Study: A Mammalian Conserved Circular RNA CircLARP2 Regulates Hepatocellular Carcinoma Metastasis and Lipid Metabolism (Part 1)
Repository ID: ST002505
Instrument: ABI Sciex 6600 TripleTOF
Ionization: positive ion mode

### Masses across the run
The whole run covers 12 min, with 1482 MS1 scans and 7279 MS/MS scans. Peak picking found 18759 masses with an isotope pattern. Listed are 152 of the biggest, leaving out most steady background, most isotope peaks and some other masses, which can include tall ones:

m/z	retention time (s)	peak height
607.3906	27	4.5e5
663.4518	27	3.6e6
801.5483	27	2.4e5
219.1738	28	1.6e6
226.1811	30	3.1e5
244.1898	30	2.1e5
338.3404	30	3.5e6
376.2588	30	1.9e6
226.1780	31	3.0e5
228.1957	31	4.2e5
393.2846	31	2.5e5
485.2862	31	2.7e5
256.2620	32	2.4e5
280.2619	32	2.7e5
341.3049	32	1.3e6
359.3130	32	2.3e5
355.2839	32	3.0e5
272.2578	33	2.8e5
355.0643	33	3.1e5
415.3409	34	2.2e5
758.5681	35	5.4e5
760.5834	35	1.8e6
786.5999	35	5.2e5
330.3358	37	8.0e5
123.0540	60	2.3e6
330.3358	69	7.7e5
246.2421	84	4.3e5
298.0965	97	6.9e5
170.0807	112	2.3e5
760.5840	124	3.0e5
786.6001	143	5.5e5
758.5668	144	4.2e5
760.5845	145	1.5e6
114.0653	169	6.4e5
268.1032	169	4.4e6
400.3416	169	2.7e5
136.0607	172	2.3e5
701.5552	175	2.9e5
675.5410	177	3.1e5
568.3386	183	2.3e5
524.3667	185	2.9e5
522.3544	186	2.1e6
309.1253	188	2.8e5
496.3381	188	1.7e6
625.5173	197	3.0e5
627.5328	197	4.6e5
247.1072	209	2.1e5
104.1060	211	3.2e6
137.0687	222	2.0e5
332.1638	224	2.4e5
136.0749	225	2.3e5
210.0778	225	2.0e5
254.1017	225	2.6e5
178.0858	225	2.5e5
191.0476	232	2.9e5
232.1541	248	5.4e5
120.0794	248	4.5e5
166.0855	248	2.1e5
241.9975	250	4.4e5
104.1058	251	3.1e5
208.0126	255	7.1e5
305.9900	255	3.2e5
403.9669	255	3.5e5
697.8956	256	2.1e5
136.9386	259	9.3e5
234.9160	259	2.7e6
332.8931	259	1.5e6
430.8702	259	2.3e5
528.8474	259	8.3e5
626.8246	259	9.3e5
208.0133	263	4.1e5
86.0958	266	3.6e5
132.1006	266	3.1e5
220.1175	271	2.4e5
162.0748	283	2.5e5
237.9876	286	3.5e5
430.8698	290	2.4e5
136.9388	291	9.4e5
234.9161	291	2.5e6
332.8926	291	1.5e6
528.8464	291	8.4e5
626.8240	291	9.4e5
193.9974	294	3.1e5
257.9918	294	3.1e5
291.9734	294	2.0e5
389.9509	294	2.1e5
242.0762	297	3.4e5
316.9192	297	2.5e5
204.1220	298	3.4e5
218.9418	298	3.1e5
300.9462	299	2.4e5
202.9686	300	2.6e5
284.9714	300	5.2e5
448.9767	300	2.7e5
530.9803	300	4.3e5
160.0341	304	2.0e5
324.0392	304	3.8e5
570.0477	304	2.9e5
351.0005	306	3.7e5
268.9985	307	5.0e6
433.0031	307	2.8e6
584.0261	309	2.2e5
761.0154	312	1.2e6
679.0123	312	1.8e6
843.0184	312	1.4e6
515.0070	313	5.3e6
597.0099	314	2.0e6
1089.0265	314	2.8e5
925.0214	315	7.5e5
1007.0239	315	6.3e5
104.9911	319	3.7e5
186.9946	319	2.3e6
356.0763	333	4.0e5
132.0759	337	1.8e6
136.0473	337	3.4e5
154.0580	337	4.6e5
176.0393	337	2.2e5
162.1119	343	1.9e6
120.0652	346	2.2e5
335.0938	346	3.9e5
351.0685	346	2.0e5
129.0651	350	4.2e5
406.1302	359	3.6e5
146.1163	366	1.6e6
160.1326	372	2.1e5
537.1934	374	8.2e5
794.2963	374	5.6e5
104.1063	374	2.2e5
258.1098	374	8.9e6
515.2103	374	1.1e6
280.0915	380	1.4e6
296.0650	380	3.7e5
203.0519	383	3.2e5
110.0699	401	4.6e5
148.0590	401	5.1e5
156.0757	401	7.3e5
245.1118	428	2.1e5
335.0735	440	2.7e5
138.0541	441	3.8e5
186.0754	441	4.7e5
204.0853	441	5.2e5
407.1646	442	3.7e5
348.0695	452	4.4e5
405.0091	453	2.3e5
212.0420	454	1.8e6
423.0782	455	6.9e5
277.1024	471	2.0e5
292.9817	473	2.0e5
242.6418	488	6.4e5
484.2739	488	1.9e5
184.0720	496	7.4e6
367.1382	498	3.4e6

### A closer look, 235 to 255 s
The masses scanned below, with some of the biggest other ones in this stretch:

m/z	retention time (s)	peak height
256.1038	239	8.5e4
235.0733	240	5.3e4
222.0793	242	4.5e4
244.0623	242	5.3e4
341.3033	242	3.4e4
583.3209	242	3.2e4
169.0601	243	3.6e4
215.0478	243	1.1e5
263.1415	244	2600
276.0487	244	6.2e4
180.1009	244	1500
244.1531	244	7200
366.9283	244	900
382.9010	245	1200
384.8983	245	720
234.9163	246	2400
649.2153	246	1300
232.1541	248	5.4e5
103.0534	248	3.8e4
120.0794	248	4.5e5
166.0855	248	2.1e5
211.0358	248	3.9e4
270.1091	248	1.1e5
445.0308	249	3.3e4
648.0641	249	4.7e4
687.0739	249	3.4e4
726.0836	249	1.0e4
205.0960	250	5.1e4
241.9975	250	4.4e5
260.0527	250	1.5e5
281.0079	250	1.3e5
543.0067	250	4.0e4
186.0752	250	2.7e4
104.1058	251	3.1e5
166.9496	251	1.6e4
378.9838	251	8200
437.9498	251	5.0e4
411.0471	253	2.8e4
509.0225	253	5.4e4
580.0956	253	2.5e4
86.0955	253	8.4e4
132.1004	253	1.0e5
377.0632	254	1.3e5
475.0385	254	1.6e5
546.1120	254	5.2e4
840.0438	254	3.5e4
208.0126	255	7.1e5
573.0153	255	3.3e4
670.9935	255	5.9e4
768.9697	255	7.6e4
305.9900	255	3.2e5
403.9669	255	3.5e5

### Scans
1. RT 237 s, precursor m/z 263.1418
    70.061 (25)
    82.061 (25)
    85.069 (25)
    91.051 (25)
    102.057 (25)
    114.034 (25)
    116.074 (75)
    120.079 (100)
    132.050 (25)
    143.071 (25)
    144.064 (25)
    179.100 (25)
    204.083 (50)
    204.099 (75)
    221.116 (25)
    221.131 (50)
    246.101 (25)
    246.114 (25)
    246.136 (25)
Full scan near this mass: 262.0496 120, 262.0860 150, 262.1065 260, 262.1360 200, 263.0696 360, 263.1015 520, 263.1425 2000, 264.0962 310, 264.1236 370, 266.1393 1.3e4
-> Best ion formula, uncertain: C11H21N2O5+. What was isolated is the M+2 isotope of that ion.

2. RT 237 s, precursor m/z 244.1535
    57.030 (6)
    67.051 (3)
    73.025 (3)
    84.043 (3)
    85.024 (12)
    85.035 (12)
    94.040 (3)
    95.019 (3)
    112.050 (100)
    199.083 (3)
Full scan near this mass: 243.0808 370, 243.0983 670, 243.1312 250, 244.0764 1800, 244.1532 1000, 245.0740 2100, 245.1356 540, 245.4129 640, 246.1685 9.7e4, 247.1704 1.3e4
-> The ion is C12H22NO4+. A better scan would help confirm this. Some main peaks are unassigned, so the spectrum may be mixed. The spectrum may be mixed.

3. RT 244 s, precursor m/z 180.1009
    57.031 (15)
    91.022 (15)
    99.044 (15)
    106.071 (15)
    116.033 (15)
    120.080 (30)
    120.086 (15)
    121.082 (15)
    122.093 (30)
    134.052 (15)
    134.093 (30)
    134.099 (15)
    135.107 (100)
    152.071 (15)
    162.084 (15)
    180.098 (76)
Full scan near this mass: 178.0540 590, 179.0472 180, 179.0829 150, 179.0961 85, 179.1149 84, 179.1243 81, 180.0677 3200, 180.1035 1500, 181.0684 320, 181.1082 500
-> Precursor loses C2H4O2 to 120.080. The spectrum may be mixed.

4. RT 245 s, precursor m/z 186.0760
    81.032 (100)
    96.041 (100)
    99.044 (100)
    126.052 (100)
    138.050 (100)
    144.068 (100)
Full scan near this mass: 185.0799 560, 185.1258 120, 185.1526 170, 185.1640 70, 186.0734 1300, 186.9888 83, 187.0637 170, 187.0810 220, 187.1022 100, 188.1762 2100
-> The ion is C8H12NO4+. Some main peaks are unassigned, so the spectrum may be mixed.

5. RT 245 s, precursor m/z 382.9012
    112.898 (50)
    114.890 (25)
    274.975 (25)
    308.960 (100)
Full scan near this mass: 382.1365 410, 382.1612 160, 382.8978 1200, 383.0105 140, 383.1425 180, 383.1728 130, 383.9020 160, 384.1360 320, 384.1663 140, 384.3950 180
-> Reads as inorganic or metal-containing ion.

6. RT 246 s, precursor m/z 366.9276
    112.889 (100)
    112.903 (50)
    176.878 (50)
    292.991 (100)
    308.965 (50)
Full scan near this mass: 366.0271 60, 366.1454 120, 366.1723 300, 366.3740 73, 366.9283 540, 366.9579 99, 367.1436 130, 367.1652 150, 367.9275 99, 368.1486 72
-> Reads as inorganic or metal-containing ion. The spectrum may be mixed.

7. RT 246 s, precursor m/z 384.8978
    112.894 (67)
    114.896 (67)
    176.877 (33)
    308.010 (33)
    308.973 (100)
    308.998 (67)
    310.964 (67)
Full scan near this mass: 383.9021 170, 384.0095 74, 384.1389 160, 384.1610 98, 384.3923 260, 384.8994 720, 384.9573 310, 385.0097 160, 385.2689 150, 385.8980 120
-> Reads as inorganic or metal-containing ion. The spectrum may be mixed.

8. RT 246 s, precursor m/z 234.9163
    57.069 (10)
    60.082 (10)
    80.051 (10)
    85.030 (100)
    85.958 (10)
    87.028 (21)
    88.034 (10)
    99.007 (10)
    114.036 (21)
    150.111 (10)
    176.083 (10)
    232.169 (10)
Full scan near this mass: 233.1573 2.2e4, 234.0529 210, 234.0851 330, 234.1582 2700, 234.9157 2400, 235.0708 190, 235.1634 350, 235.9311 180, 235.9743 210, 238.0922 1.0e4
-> Not annotated. The spectrum may be mixed.

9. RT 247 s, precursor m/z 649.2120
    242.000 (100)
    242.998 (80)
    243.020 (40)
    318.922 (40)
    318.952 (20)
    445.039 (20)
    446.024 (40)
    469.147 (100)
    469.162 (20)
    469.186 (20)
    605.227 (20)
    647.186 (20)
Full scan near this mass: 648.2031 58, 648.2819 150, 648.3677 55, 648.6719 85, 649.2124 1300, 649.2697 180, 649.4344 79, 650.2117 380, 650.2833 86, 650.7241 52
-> Precursor loses CO2 to 605.227, C6H12O6 to 469.147.

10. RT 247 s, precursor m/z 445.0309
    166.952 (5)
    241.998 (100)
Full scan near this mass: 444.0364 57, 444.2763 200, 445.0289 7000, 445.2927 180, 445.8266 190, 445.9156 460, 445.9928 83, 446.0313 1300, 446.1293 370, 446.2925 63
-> Tentative formulas, best first: C20H14O10P+, score 0.21.

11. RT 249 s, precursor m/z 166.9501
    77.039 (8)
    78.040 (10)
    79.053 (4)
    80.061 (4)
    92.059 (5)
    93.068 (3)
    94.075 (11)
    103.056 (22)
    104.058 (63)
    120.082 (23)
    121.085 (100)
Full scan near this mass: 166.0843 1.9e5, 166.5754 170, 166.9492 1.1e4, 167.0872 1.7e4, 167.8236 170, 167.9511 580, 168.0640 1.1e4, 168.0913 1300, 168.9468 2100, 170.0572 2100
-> Unassigned. The spectrum may be mixed.

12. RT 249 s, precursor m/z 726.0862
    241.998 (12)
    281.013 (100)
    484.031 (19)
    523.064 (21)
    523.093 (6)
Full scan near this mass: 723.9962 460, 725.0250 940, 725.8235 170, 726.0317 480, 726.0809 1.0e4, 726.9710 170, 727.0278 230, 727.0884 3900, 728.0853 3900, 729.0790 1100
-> Tentative formulas, best first: C32H25NO17P+, score 0.23.

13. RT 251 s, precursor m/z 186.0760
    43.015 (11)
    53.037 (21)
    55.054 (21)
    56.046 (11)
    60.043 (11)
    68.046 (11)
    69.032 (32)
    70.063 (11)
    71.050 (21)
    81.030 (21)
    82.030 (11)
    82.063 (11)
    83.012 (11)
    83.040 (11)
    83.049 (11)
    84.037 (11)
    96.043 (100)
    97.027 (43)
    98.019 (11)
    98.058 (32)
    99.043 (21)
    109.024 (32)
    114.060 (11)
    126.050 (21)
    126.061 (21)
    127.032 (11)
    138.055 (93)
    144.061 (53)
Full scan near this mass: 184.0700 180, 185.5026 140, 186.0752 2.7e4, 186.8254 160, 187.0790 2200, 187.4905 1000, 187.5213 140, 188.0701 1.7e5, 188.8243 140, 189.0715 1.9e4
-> The ion is C8H12NO4+. A better scan would help confirm this.

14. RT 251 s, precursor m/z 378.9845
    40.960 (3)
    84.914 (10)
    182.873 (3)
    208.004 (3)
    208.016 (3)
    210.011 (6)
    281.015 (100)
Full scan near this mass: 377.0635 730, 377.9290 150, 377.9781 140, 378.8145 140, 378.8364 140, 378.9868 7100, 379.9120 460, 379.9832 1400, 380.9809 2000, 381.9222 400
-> Tentative formulas, best first: C14H12BrN4O2S+, score 0.14.

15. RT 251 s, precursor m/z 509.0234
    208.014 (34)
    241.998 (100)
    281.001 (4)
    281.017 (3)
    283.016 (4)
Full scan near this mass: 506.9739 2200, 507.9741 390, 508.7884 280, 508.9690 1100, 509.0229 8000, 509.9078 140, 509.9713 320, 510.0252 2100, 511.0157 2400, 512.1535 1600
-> Tentative formulas, best first: C20H14ClN2O12+, score 0.10.

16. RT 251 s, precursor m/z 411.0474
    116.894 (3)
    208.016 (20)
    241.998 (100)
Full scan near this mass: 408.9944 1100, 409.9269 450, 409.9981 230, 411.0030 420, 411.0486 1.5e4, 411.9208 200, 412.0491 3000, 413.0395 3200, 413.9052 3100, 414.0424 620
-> Tentative formulas, best first: C16H15N2O9S+, score 0.29.

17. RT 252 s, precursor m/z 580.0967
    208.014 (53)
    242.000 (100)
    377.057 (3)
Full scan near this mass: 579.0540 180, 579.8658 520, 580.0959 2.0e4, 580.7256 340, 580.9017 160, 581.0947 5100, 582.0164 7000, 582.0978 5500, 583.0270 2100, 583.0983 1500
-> Tentative formulas, best first: C28H23NO11P+, score 0.21.

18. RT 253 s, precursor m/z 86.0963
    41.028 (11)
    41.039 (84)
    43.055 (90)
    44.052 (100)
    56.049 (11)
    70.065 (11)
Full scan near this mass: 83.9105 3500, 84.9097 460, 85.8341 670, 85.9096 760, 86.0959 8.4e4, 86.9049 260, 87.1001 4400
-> The ion is C5H12N+. May be an in-source fragment.
Fragment ions: 41.039: C3H5+ (loss of C2H7N); 43.055: C3H7+ (loss of C2H5N); 56.049: C3H6N+ (loss of C2H6); 70.065: C4H8N+ (loss of CH4)

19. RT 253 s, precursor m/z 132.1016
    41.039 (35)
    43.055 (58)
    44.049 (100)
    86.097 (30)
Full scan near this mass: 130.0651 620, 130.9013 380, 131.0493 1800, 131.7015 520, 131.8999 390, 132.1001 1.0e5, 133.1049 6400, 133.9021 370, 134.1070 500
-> [M+H]+ of C6H13NO2; a weak lead is Isoleucine, CCC(C)C(N)C(=O)O or something close to it. Class: Carboxylic acids and derivatives.
Fragment ions: 41.039: C3H5+ (loss of C3H9NO2); 43.055: C3H7+ (loss of C3H7NO2); 44.049: C2H6N+ (loss of C4H8O2); 86.097: C5H12N+ (loss of CH2O2)

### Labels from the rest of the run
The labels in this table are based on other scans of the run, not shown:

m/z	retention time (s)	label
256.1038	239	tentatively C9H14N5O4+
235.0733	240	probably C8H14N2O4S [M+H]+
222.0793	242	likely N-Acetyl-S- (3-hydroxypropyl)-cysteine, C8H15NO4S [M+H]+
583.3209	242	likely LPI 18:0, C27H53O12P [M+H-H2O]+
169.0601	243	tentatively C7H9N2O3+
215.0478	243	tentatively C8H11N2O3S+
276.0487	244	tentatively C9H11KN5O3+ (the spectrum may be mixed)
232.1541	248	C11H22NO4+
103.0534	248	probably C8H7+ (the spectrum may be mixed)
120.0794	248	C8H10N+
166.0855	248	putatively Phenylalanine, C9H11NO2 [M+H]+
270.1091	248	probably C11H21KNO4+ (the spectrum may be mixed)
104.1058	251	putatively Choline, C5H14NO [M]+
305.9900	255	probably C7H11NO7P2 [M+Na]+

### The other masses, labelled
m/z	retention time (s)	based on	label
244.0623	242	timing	probably [M+Na]+ of the molecule that gives 222.0793 (likely N-Acetyl-S- (3-hydroxypropyl)-cysteine)
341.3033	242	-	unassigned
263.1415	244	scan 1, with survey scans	probably an isotope peak of 261.1418
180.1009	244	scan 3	unassigned
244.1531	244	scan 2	probably C12H22NO4+ (the spectrum may be mixed)
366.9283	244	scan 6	probably an inorganic or metal-containing ion
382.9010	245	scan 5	probably an inorganic or metal-containing ion
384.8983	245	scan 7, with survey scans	probably an isotope peak of 382.9010
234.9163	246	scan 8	unassigned
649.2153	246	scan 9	unassigned
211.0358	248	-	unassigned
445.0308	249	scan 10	unassigned
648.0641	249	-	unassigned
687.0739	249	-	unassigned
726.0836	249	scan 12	unassigned
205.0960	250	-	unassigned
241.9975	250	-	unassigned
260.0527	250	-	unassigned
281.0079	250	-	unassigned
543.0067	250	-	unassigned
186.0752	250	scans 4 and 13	probably C8H12NO4+ (the spectrum may be mixed)
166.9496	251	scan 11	unassigned
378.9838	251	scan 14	unassigned
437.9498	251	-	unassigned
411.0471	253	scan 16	unassigned
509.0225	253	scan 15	unassigned
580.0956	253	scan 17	unassigned
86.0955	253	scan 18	C5H12N+
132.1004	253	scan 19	tentatively Isoleucine or an isomer, C6H13NO2 [M+H]+
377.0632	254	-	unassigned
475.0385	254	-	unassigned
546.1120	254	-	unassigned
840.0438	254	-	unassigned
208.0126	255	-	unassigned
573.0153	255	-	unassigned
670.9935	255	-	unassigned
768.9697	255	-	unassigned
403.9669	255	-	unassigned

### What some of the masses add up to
- At 242 s, 2 masses probably come from one molecule, likely N-Acetyl-S- (3-hydroxypropyl)-cysteine (C8H15NO4S): 222.0793 [M+H]+ and 244.0623 [M+Na]+.